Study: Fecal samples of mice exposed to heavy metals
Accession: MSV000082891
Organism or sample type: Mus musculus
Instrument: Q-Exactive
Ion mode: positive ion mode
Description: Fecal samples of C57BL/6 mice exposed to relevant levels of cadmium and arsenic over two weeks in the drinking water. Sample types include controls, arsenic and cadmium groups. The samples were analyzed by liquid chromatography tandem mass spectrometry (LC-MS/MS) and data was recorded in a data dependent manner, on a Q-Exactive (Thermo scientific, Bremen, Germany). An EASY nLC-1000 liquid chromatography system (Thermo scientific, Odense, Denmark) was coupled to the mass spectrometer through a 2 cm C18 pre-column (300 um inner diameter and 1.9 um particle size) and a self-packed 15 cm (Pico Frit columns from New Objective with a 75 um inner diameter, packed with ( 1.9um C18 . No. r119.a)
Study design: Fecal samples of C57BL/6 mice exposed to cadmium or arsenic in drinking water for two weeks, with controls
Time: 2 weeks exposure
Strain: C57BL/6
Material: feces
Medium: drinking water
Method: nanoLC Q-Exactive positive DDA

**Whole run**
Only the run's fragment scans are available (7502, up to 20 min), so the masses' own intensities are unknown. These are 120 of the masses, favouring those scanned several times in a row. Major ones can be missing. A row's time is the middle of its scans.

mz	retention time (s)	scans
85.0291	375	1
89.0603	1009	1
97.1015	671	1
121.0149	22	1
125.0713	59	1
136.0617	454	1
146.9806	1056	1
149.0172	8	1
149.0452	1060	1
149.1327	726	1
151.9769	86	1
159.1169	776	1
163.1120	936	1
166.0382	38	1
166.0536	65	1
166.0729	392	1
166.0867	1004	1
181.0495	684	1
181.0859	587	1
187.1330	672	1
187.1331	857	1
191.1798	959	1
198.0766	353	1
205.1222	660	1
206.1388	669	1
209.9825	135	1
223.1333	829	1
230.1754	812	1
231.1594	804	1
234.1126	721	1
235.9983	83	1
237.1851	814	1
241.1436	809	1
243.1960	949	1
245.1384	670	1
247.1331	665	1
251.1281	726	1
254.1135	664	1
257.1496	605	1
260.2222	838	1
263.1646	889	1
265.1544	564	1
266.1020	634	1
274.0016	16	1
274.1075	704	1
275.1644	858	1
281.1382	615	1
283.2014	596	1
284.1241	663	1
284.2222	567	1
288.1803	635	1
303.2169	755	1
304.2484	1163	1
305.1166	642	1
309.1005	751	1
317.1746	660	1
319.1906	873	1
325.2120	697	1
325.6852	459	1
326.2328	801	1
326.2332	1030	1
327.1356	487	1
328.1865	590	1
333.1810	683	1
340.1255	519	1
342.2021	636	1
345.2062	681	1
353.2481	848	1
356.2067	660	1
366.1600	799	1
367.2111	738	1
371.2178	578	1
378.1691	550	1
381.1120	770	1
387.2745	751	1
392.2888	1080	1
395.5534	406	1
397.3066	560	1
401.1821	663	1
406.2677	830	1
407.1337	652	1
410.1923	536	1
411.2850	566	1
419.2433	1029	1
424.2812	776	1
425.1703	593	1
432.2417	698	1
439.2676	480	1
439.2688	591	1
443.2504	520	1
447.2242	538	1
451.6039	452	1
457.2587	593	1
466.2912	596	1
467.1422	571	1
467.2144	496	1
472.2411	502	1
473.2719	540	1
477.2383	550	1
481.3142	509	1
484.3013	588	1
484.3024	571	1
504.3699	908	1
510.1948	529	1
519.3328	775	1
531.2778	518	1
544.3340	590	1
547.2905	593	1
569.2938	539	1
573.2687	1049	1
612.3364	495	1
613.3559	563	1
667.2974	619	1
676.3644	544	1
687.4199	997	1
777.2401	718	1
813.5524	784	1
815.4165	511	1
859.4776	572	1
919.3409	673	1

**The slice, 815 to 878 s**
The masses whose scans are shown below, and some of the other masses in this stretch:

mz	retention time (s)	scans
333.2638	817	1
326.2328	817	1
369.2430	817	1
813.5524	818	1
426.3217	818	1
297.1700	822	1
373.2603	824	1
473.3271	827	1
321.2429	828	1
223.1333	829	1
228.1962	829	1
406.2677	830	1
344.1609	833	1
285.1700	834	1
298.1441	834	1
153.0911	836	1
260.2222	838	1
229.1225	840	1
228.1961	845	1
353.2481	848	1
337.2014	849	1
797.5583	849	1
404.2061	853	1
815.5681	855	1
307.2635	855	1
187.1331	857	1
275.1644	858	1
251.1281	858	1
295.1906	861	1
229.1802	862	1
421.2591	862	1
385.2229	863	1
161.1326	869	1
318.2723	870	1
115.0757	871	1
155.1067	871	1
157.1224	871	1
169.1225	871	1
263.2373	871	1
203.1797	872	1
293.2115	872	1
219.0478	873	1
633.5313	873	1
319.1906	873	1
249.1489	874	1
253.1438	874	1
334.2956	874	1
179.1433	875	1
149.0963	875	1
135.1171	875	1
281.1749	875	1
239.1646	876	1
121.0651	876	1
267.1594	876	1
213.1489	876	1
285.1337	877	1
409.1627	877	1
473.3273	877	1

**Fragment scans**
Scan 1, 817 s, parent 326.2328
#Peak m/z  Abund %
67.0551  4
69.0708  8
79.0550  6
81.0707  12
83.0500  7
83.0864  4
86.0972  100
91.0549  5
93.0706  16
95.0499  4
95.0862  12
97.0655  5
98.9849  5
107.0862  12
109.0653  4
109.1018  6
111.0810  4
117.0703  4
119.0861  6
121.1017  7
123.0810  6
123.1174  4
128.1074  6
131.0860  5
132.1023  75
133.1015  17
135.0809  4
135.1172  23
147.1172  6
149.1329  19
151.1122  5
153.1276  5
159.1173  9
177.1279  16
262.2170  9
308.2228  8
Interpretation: Composition C18H32NO4+; not identified further. Class: Carboxylic acids and derivatives.
Candidates for C18H31NO4 [M+H]+, with the chance of each:
- N-<9,10-dihydrojasmonoyl>-(S)-isoleucine, CCCCCC1C(=O)CCC1CC(=O)NC(C(=O)O)C(C)CC: 21%
- something else: 79%
Fragment ions:
- 308.2228 C18H30NO3+
- 262.2170 C17H28NO+
- 177.1279 C12H17O+
- 159.1173 C12H15+
- 153.1276 C10H17O+
- 151.1122 C10H15O+
- 149.1329 C11H17+
- 147.1172 C11H15+
- 135.1172 C10H15+
- 135.0809 C9H11O+
- 133.1015 C10H13+
- 132.1023 C6H14NO2+
- 131.0860 C10H11+
- 128.1074 C7H14NO+
- 123.1174 C9H15+
- 123.0810 C8H11O+
- 121.1017 C9H13+
- 119.0861 C9H11+
- 111.0810 C7H11O+
- 109.1018 C8H13+
- 107.0862 C8H11+
- 97.0655 C6H9O+
- 95.0862 C7H11+
- 95.0499 C6H7O+
- 93.0706 C7H9+
- 91.0549 C7H7+
- 86.0972 C5H12N+
- 83.0500 C5H7O+
- 81.0707 C6H9+
- 79.0550 C6H7+
- 69.0708 C5H9+
- 67.0551 C5H7+

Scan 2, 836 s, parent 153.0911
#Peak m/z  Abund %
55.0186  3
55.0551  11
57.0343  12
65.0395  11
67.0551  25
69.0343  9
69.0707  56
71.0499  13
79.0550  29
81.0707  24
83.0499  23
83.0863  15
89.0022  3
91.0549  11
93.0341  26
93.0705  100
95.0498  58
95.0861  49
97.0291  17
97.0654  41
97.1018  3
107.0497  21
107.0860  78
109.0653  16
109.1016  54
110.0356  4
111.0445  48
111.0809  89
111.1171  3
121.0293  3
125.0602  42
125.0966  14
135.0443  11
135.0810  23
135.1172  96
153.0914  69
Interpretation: Likely formula C9H12O2 ([M+H]+, ion C9H13O2+).
Fragment ions:
- 153.0914 precursor
- 135.0810 C9H11O+
- 125.0966 C8H13O+
- 125.0602 C7H9O2+
- 111.0809 C7H11O+
- 111.0445 C6H7O2+
- 109.1016 C8H13+
- 109.0653 C7H9O+
- 107.0860 C8H11+
- 107.0497 C7H7O+
- 97.0654 C6H9O+
- 97.0291 C5H5O2+
- 95.0861 C7H11+
- 95.0498 C6H7O+
- 93.0705 C7H9+
- 93.0341 C6H5O+
- 91.0549 C7H7+
- 83.0863 C6H11+
- 83.0499 C5H7O+
- 81.0707 C6H9+
- 79.0550 C6H7+
- 71.0499 C4H7O+
- 69.0707 C5H9+
- 69.0343 C4H5O+
- 67.0551 C5H7+
- 65.0395 C5H5+
- 57.0343 C3H5O+
- 55.0551 C4H7+

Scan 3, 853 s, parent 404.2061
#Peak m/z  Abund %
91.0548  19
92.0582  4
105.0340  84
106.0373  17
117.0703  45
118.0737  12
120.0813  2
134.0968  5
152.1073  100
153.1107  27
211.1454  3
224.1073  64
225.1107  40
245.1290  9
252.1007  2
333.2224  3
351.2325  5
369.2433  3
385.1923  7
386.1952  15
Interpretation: Small ions: 134.0968 C9H12N+, 117.0703 C9H9+, 91.0548 C7H7+. Commonly read as 91.0548 (benzyl or tropylium), though other structures fit.

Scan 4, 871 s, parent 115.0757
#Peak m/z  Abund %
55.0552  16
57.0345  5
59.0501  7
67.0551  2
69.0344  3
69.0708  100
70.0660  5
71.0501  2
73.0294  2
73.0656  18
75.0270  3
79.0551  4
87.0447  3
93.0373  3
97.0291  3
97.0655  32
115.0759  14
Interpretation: Composition C6H11O2+; not identified further. Class: Lactones.
Fragment ions:
- 115.0759 precursor
- 97.0655 C6H9O+
- 73.0656 C4H9O+
- 69.0708 C5H9+
- 59.0501 C3H7O+
- 57.0345 C3H5O+
- 55.0552 C4H7+

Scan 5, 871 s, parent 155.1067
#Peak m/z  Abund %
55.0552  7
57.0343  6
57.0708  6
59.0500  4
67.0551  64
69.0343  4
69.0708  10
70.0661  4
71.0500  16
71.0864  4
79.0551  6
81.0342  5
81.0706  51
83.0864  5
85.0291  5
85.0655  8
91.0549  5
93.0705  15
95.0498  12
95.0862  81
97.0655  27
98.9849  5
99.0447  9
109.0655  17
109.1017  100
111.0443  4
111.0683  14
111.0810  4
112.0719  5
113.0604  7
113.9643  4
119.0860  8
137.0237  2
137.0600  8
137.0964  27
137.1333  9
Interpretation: Composition C9H15O2+; not identified further. Possibly formed in the source.
Fragment ions:
- 137.0964 C9H13O+
- 119.0860 C9H11+
- 113.0604 C6H9O2+
- 111.0810 C7H11O+
- 111.0443 C6H7O2+
- 109.1017 C8H13+
- 109.0655 C7H9O+
- 99.0447 C5H7O2+
- 97.0655 C6H9O+
- 95.0862 C7H11+
- 95.0498 C6H7O+
- 93.0705 C7H9+
- 91.0549 C7H7+
- 85.0655 C5H9O+
- 85.0291 C4H5O2+
- 83.0864 C6H11+
- 81.0706 C6H9+
- 81.0342 C5H5O+
- 79.0551 C6H7+
- 71.0864 C5H11+
- 71.0500 C4H7O+
- 69.0708 C5H9+
- 67.0551 C5H7+
- 57.0708 C4H9+
- 57.0343 C3H5O+
- 55.0552 C4H7+

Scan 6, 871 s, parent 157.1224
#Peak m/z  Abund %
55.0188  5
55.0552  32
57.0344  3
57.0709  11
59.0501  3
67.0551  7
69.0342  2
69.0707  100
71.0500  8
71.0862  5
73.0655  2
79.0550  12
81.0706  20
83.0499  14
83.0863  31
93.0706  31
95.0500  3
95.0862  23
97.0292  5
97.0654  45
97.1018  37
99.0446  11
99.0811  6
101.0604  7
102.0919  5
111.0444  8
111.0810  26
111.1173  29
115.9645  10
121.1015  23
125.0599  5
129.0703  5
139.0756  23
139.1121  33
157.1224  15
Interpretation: Likely formula C9H16O2 ([M+H]+, ion C9H17O2+). Class: Lactones.
Candidates for C9H16O2 [M+H]+, with the chance of each:
- Hept-trans-2-en-1-yl acetate, CCCCC=CCOC(C)=O: 4%
- hex-2-en-1-yl propanoate, CCCC=CCOC(=O)CC: 4%
- Delta-nonalactone, CCCCC1CCCC(=O)O1: 4%
- Allyl hexanoate, C=CCOC(=O)CCCCC: 3%
- something else: 85%
Fragment ions:
- 157.1224 precursor
- 139.1121 C9H15O+
- 121.1015 C9H13+
- 111.1173 C8H15+
- 111.0810 C7H11O+
- 101.0604 C5H9O2+
- 99.0811 C6H11O+
- 99.0446 C5H7O2+
- 97.1018 C7H13+
- 97.0654 C6H9O+
- 95.0862 C7H11+
- 93.0706 C7H9+
- 83.0863 C6H11+
- 83.0499 C5H7O+
- 81.0706 C6H9+
- 79.0550 C6H7+
- 71.0862 C5H11+
- 71.0500 C4H7O+
- 69.0707 C5H9+
- 67.0551 C5H7+
- 57.0709 C4H9+
- 55.0552 C4H7+
- 55.0188 C3H3O+

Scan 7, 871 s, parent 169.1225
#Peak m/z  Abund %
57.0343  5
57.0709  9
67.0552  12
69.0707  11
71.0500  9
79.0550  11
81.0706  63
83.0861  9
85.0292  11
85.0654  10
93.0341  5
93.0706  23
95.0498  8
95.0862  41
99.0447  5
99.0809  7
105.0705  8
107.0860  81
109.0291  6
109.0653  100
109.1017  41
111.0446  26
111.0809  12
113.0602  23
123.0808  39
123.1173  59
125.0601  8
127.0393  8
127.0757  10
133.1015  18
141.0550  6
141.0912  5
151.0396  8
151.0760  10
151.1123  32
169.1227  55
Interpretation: Composition C10H17O2+; not identified further.
Fragment ions:
- 169.1227 precursor
- 151.1123 C10H15O+
- 141.0912 C8H13O2+
- 133.1015 C10H13+
- 127.0757 C7H11O2+
- 125.0601 C7H9O2+
- 123.1173 C9H15+
- 123.0808 C8H11O+
- 113.0602 C6H9O2+
- 111.0809 C7H11O+
- 111.0446 C6H7O2+
- 109.1017 C8H13+
- 109.0653 C7H9O+
- 107.0860 C8H11+
- 105.0705 C8H9+
- 99.0809 C6H11O+
- 99.0447 C5H7O2+
- 95.0862 C7H11+
- 95.0498 C6H7O+
- 93.0706 C7H9+
- 85.0654 C5H9O+
- 85.0292 C4H5O2+
- 83.0861 C6H11+
- 81.0706 C6H9+
- 79.0550 C6H7+
- 71.0500 C4H7O+
- 69.0707 C5H9+
- 67.0552 C5H7+
- 57.0709 C4H9+
- 57.0343 C3H5O+

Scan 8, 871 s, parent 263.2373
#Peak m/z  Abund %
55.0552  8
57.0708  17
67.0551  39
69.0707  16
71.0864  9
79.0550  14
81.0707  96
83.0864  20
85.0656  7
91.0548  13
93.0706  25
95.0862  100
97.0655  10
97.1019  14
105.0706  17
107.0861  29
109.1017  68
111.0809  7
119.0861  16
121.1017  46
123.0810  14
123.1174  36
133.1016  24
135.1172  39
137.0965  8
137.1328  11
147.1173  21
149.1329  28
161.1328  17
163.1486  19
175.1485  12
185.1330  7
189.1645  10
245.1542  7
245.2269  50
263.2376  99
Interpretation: Composition C18H31O+; not identified further. Class: Fatty Acyls.
Fragment ions:
- 263.2376 precursor
- 245.2269 C18H29+
- 189.1645 C14H21+
- 175.1485 C13H19+
- 163.1486 C12H19+
- 161.1328 C12H17+
- 149.1329 C11H17+
- 147.1173 C11H15+
- 137.1328 C10H17+
- 137.0965 C9H13O+
- 135.1172 C10H15+
- 133.1016 C10H13+
- 123.1174 C9H15+
- 123.0810 C8H11O+
- 121.1017 C9H13+
- 119.0861 C9H11+
- 111.0809 C7H11O+
- 109.1017 C8H13+
- 107.0861 C8H11+
- 105.0706 C8H9+
- 97.1019 C7H13+
- 97.0655 C6H9O+
- 95.0862 C7H11+
- 93.0706 C7H9+
- 91.0548 C7H7+
- 85.0656 C5H9O+
- 83.0864 C6H11+
- 81.0707 C6H9+
- 79.0550 C6H7+
- 71.0864 C5H11+
- 69.0707 C5H9+
- 67.0551 C5H7+
- 57.0708 C4H9+
- 55.0552 C4H7+

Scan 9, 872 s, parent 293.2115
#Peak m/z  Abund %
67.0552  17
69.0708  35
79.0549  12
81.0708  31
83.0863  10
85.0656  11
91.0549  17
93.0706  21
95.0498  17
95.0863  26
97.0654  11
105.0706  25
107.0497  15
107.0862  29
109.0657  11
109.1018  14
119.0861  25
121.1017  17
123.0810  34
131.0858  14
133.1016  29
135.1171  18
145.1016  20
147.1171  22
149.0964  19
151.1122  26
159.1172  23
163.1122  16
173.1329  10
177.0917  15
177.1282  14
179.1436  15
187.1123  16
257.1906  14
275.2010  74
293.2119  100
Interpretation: Likely formula C18H28O3 ([M+H]+, ion C18H29O3+). Class: Fatty Acyls.
Fragment ions:
- 293.2119 precursor
- 275.2010 C18H27O2+
- 257.1906 C18H25O+
- 179.1436 C12H19O+
- 177.1282 C12H17O+
- 177.0917 C11H13O2+
- 173.1329 C13H17+
- 163.1122 C11H15O+
- 159.1172 C12H15+
- 151.1122 C10H15O+
- 149.0964 C10H13O+
- 147.1171 C11H15+
- 145.1016 C11H13+
- 135.1171 C10H15+
- 133.1016 C10H13+
- 131.0858 C10H11+
- 123.0810 C8H11O+
- 121.1017 C9H13+
- 119.0861 C9H11+
- 109.1018 C8H13+
- 109.0657 C7H9O+
- 107.0862 C8H11+
- 107.0497 C7H7O+
- 105.0706 C8H9+
- 97.0654 C6H9O+
- 95.0863 C7H11+
- 95.0498 C6H7O+
- 93.0706 C7H9+
- 91.0549 C7H7+
- 85.0656 C5H9O+
- 83.0863 C6H11+
- 81.0708 C6H9+
- 79.0549 C6H7+
- 69.0708 C5H9+
- 67.0552 C5H7+

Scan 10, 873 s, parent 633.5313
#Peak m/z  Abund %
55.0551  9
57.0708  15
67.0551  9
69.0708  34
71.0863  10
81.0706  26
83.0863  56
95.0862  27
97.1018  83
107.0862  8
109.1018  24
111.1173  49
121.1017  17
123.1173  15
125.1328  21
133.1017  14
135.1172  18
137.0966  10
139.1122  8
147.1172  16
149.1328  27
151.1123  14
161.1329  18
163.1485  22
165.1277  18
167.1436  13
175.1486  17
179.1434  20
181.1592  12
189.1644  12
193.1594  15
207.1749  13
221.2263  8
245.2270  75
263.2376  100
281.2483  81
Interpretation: Composition C36H73O8+; not identified further. Class: Fatty Acyls.
Fragment ions:
- 281.2483 C18H33O2+
- 263.2376 C18H31O+
- 245.2270 C18H29+
- 221.2263 C16H29+
- 207.1749 C14H23O+
- 193.1594 C13H21O+
- 189.1644 C14H21+
- 181.1592 C12H21O+
- 179.1434 C12H19O+
- 175.1486 C13H19+
- 167.1436 C11H19O+
- 165.1277 C11H17O+
- 163.1485 C12H19+
- 161.1329 C12H17+
- 151.1123 C10H15O+
- 149.1328 C11H17+
- 147.1172 C11H15+
- 139.1122 C9H15O+
- 137.0966 C9H13O+
- 135.1172 C10H15+
- 133.1017 C10H13+
- 125.1328 C9H17+
- 123.1173 C9H15+
- 121.1017 C9H13+
- 111.1173 C8H15+
- 109.1018 C8H13+
- 107.0862 C8H11+
- 97.1018 C7H13+
- 95.0862 C7H11+
- 83.0863 C6H11+
- 81.0706 C6H9+
- 71.0863 C5H11+
- 69.0708 C5H9+
- 67.0551 C5H7+
- 57.0708 C4H9+
- 55.0551 C4H7+

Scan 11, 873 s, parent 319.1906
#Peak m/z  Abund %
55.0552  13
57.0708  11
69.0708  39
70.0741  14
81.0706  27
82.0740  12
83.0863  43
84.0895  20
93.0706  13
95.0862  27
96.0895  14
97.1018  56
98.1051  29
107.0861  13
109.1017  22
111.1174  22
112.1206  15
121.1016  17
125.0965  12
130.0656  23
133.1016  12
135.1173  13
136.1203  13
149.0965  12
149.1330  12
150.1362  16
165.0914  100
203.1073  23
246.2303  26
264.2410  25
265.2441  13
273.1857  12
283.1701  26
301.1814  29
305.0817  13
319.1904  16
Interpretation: Composition C19H27O4+; not identified further.
Fragment ions:
- 319.1904 precursor
- 301.1814 C19H25O3+
- 283.1701 C19H23O2+
- 273.1857 C18H25O2+
- 203.1073 C13H15O2+
- 165.0914 C10H13O2+
- 149.1330 C11H17+
- 149.0965 C10H13O+
- 135.1173 C10H15+
- 133.1016 C10H13+
- 125.0965 C8H13O+
- 121.1016 C9H13+
- 111.1174 C8H15+
- 109.1017 C8H13+
- 107.0861 C8H11+
- 97.1018 C7H13+
- 95.0862 C7H11+
- 93.0706 C7H9+
- 83.0863 C6H11+
- 81.0706 C6H9+
- 69.0708 C5H9+
- 57.0708 C4H9+
- 55.0552 C4H7+

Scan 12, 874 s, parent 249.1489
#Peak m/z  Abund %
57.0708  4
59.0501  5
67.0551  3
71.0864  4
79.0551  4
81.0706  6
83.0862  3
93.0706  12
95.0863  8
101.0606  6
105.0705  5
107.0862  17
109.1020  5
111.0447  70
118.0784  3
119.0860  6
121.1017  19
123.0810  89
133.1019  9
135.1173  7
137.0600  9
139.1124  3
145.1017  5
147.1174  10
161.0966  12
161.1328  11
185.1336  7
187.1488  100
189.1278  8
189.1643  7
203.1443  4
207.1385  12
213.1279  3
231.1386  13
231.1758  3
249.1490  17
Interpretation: Composition C15H21O3+; not identified further.
Fragment ions:
- 249.1490 precursor
- 231.1386 C15H19O2+
- 207.1385 C13H19O2+
- 203.1443 C14H19O+
- 189.1278 C13H17O+
- 187.1488 C14H19+
- 185.1336 C14H17+
- 161.1328 C12H17+
- 161.0966 C11H13O+
- 147.1174 C11H15+
- 145.1017 C11H13+
- 137.0600 C8H9O2+
- 135.1173 C10H15+
- 133.1019 C10H13+
- 123.0810 C8H11O+
- 121.1017 C9H13+
- 119.0860 C9H11+
- 111.0447 C6H7O2+
- 109.1020 C8H13+
- 107.0862 C8H11+
- 105.0705 C8H9+
- 101.0606 C5H9O2+
- 95.0863 C7H11+
- 93.0706 C7H9+
- 81.0706 C6H9+
- 59.0501 C3H7O+

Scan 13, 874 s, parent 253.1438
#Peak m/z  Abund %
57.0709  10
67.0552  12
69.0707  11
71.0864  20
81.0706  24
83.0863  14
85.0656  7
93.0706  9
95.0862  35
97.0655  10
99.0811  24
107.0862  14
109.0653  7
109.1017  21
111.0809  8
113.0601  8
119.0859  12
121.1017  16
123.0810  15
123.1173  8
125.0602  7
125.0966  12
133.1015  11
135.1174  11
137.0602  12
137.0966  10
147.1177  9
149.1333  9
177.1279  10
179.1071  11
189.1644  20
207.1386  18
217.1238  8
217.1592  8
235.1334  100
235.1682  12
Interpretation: Likely formula C14H20O4 ([M+H]+, ion C14H21O4+).
Fragment ions:
- 235.1334 C14H19O3+
- 217.1238 C14H17O2+
- 207.1386 C13H19O2+
- 179.1071 C11H15O2+
- 177.1279 C12H17O+
- 149.1333 C11H17+
- 147.1177 C11H15+
- 137.0966 C9H13O+
- 137.0602 C8H9O2+
- 135.1174 C10H15+
- 133.1015 C10H13+
- 125.0966 C8H13O+
- 125.0602 C7H9O2+
- 123.1173 C9H15+
- 123.0810 C8H11O+
- 121.1017 C9H13+
- 119.0859 C9H11+
- 113.0601 C6H9O2+
- 111.0809 C7H11O+
- 109.1017 C8H13+
- 109.0653 C7H9O+
- 107.0862 C8H11+
- 99.0811 C6H11O+
- 97.0655 C6H9O+
- 95.0862 C7H11+
- 93.0706 C7H9+
- 85.0656 C5H9O+
- 83.0863 C6H11+
- 81.0706 C6H9+
- 71.0864 C5H11+
- 69.0707 C5H9+
- 67.0552 C5H7+
- 57.0709 C4H9+

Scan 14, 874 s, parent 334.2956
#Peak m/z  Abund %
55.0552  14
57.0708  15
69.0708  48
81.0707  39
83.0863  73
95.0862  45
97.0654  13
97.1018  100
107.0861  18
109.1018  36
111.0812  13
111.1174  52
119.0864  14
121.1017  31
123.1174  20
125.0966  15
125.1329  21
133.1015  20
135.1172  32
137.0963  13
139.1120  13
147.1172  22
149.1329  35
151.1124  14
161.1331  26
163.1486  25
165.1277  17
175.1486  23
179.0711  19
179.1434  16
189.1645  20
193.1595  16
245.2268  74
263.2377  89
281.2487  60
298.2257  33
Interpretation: Likely 9,10-Dihydroxystearic acid, CCCCCCCCC(O)C(O)CCCCCCCC(=O)O or a close isomer (C18H36O4, [M+NH4]+). Class: Fatty Acyls.
Candidates for C18H36O4 [M+NH4]+, with the chance of each:
- 9,10-Dihydroxystearic acid, CCCCCCCCC(O)C(O)CCCCCCCC(=O)O: 47%
- 9,18-dihydroxyoctadecanoic acid, O=C(O)CCCCCCCC(O)CCCCCCCCCO: 5%
- 10,11-dihydroxy stearic acid, CCCCCCCC(O)C(O)CCCCCCCCC(=O)O: 4%
- 10,18-dihydroxyoctadecanoic acid, O=C(O)CCCCCCCCC(O)CCCCCCCCO: 4%
- 8,10-dihydroxyoctadecanoic acid, CCCCCCCCC(O)CC(O)CCCCCCC(=O)O: 3%
- something else: 37%
Fragment ions:
- 281.2487 C18H33O2+
- 263.2377 C18H31O+
- 245.2268 C18H29+
- 179.1434 C12H19O+
- 175.1486 C13H19+
- 165.1277 C11H17O+
- 163.1486 C12H19+
- 161.1331 C12H17+
- 151.1124 C10H15O+
- 149.1329 C11H17+
- 147.1172 C11H15+
- 139.1120 C9H15O+
- 137.0963 C9H13O+
- 135.1172 C10H15+
- 133.1015 C10H13+
- 125.1329 C9H17+
- 125.0966 C8H13O+
- 123.1174 C9H15+
- 121.1017 C9H13+
- 119.0864 C9H11+
- 111.1174 C8H15+
- 111.0812 C7H11O+
- 109.1018 C8H13+
- 107.0861 C8H11+
- 97.1018 C7H13+
- 97.0654 C6H9O+
- 95.0862 C7H11+
- 83.0863 C6H11+
- 81.0707 C6H9+
- 69.0708 C5H9+
- 57.0708 C4H9+
- 55.0552 C4H7+

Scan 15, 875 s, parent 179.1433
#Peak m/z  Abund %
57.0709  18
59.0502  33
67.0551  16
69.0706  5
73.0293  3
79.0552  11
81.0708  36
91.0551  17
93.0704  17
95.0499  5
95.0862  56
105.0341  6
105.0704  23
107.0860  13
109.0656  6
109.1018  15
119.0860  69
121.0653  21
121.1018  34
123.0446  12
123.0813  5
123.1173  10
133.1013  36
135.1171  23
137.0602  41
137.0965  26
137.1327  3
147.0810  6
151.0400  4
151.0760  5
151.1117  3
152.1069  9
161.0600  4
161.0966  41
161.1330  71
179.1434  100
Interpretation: Composition C12H19O+; not identified further.
Fragment ions:
- 179.1434 precursor
- 161.1330 C12H17+
- 151.1117 C10H15O+
- 137.1327 C10H17+
- 137.0965 C9H13O+
- 135.1171 C10H15+
- 133.1013 C10H13+
- 123.1173 C9H15+
- 123.0813 C8H11O+
- 121.1018 C9H13+
- 121.0653 C8H9O+
- 119.0860 C9H11+
- 109.1018 C8H13+
- 109.0656 C7H9O+
- 107.0860 C8H11+
- 105.0704 C8H9+
- 95.0862 C7H11+
- 95.0499 C6H7O+
- 93.0704 C7H9+
- 91.0551 C7H7+
- 81.0708 C6H9+
- 79.0552 C6H7+
- 69.0706 C5H9+
- 67.0551 C5H7+
- 59.0502 C3H7O+
- 57.0709 C4H9+

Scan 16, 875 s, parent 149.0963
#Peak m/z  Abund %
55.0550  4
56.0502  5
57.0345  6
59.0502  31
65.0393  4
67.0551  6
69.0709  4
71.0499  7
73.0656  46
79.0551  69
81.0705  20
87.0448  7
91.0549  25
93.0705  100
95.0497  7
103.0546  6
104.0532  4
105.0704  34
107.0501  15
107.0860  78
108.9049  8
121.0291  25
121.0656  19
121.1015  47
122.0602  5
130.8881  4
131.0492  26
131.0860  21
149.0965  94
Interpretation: Composition C10H13O+; not identified further.
Fragment ions:
- 149.0965 precursor
- 131.0860 C10H11+
- 121.1015 C9H13+
- 121.0656 C8H9O+
- 107.0860 C8H11+
- 107.0501 C7H7O+
- 105.0704 C8H9+
- 103.0546 C8H7+
- 95.0497 C6H7O+
- 93.0705 C7H9+
- 91.0549 C7H7+
- 81.0705 C6H9+
- 79.0551 C6H7+
- 73.0656 C4H9O+
- 71.0499 C4H7O+
- 69.0709 C5H9+
- 67.0551 C5H7+
- 59.0502 C3H7O+
- 57.0345 C3H5O+
- 55.0550 C4H7+

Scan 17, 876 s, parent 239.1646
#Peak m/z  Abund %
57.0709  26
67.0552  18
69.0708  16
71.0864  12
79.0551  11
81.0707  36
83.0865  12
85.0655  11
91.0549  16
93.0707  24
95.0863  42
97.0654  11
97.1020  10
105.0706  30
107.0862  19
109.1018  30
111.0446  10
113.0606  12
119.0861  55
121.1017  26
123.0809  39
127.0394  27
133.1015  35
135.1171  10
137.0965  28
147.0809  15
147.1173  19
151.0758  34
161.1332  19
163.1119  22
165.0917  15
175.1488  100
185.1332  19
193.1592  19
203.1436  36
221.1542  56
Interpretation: Composition C14H23O3+; not identified further.
Fragment ions:
- 221.1542 C14H21O2+
- 203.1436 C14H19O+
- 193.1592 C13H21O+
- 185.1332 C14H17+
- 175.1488 C13H19+
- 165.0917 C10H13O2+
- 163.1119 C11H15O+
- 161.1332 C12H17+
- 151.0758 C9H11O2+
- 147.1173 C11H15+
- 137.0965 C9H13O+
- 135.1171 C10H15+
- 133.1015 C10H13+
- 127.0394 C6H7O3+
- 123.0809 C8H11O+
- 121.1017 C9H13+
- 119.0861 C9H11+
- 113.0606 C6H9O2+
- 111.0446 C6H7O2+
- 109.1018 C8H13+
- 107.0862 C8H11+
- 105.0706 C8H9+
- 97.1020 C7H13+
- 97.0654 C6H9O+
- 95.0863 C7H11+
- 93.0707 C7H9+
- 91.0549 C7H7+
- 85.0655 C5H9O+
- 83.0865 C6H11+
- 81.0707 C6H9+
- 79.0551 C6H7+
- 71.0864 C5H11+
- 69.0708 C5H9+
- 67.0552 C5H7+
- 57.0709 C4H9+

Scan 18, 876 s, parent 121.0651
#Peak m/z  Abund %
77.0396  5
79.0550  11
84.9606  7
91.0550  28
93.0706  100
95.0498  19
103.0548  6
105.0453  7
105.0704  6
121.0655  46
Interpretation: Composition C8H9O+; not identified further.
Fragment ions:
- 121.0655 precursor
- 103.0548 C8H7+
- 95.0498 C6H7O+
- 93.0706 C7H9+
- 91.0550 C7H7+
- 79.0550 C6H7+
- 77.0396 C6H5+

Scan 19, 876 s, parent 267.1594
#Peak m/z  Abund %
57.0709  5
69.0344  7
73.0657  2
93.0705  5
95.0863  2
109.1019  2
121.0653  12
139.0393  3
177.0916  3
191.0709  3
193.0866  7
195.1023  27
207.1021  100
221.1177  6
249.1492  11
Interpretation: Composition C15H23O4+; not identified further.
Fragment ions:
- 249.1492 C15H21O3+
- 221.1177 C13H17O3+
- 207.1021 C12H15O3+
- 195.1023 C11H15O3+
- 193.0866 C11H13O3+
- 121.0653 C8H9O+
- 93.0705 C7H9+
- 69.0344 C4H5O+
- 57.0709 C4H9+

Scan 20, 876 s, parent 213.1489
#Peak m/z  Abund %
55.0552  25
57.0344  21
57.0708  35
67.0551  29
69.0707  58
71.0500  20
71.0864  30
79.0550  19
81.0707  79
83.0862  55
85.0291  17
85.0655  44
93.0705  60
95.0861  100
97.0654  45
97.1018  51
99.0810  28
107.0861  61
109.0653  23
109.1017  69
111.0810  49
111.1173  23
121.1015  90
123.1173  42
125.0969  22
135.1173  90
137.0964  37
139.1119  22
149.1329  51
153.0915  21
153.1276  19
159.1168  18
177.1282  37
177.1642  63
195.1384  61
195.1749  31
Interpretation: Composition C12H21O3+; not identified further.
Fragment ions:
- 195.1384 C12H19O2+
- 177.1282 C12H17O+
- 159.1168 C12H15+
- 153.1276 C10H17O+
- 153.0915 C9H13O2+
- 149.1329 C11H17+
- 139.1119 C9H15O+
- 137.0964 C9H13O+
- 135.1173 C10H15+
- 125.0969 C8H13O+
- 123.1173 C9H15+
- 121.1015 C9H13+
- 111.1173 C8H15+
- 111.0810 C7H11O+
- 109.1017 C8H13+
- 109.0653 C7H9O+
- 107.0861 C8H11+
- 99.0810 C6H11O+
- 97.1018 C7H13+
- 97.0654 C6H9O+
- 95.0861 C7H11+
- 93.0705 C7H9+
- 85.0655 C5H9O+
- 85.0291 C4H5O2+
- 83.0862 C6H11+
- 81.0707 C6H9+
- 79.0550 C6H7+
- 71.0864 C5H11+
- 71.0500 C4H7O+
- 69.0707 C5H9+
- 67.0551 C5H7+
- 57.0708 C4H9+
- 57.0344 C3H5O+
- 55.0552 C4H7+

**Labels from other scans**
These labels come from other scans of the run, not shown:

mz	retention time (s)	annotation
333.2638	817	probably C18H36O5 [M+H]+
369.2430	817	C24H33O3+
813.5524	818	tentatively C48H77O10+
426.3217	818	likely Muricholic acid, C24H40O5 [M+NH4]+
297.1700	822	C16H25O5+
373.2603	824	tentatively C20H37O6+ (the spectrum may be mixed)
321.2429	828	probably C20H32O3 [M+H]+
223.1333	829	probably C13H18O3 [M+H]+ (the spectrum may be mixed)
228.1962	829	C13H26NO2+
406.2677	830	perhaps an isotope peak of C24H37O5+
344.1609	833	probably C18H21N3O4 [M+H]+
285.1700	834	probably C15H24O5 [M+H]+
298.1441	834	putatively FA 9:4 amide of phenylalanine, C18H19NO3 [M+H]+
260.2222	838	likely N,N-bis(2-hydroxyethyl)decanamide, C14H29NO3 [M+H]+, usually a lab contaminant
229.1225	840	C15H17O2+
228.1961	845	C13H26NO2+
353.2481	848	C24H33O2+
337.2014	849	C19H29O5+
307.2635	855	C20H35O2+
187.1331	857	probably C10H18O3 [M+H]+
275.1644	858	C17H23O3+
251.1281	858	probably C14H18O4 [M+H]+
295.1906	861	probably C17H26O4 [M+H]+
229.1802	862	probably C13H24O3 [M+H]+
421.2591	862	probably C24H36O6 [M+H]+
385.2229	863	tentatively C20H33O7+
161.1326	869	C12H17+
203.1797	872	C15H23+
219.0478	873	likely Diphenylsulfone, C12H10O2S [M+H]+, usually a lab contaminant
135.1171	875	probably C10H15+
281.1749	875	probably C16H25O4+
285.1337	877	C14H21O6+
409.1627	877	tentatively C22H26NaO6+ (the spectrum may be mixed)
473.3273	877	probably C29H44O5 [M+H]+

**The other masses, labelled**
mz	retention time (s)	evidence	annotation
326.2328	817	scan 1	C18H32NO4+
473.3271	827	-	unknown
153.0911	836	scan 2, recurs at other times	probably C9H12O2 [M+H]+ (perhaps background, or a peak's tail)
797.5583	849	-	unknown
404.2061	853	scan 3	unknown
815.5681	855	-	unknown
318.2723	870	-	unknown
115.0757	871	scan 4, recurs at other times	C6H11O2+ (perhaps background, or a peak's tail)
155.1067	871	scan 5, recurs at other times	C9H15O2+ (perhaps background, or a peak's tail)
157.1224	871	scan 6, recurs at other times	probably C9H16O2 [M+H]+ (perhaps background, or a peak's tail)
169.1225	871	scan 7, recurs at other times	C10H17O2+ (perhaps background, or a peak's tail)
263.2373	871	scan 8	C18H31O+
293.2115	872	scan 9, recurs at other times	probably C18H28O3 [M+H]+ (perhaps background, or a peak's tail)
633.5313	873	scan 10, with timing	probably [2M+H]+ of the molecule that gives 334.2956 (likely 9,10-Dihydroxystearic acid or an isomer)
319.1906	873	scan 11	C19H27O4+
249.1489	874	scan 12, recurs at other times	C15H21O3+ (perhaps background, or a peak's tail)
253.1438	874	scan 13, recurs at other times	probably C14H20O4 [M+H]+ (perhaps background, or a peak's tail)
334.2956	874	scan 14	likely 9,10-Dihydroxystearic acid or an isomer, C18H36O4 [M+NH4]+
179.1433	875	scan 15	C12H19O+
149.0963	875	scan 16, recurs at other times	C10H13O+ (perhaps background, or a peak's tail)
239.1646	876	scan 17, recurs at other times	C14H23O3+ (perhaps background, or a peak's tail)
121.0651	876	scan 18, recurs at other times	C8H9O+ (perhaps background, or a peak's tail)
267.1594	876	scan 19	C15H23O4+
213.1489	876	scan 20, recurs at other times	C12H21O3+ (perhaps background, or a peak's tail)

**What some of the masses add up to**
- At 874 s, 2 masses probably come from one molecule, likely 9,10-Dihydroxystearic acid or an isomer (C18H36O4): 334.2956 [M+NH4]+ and 633.5313 [2M+H]+.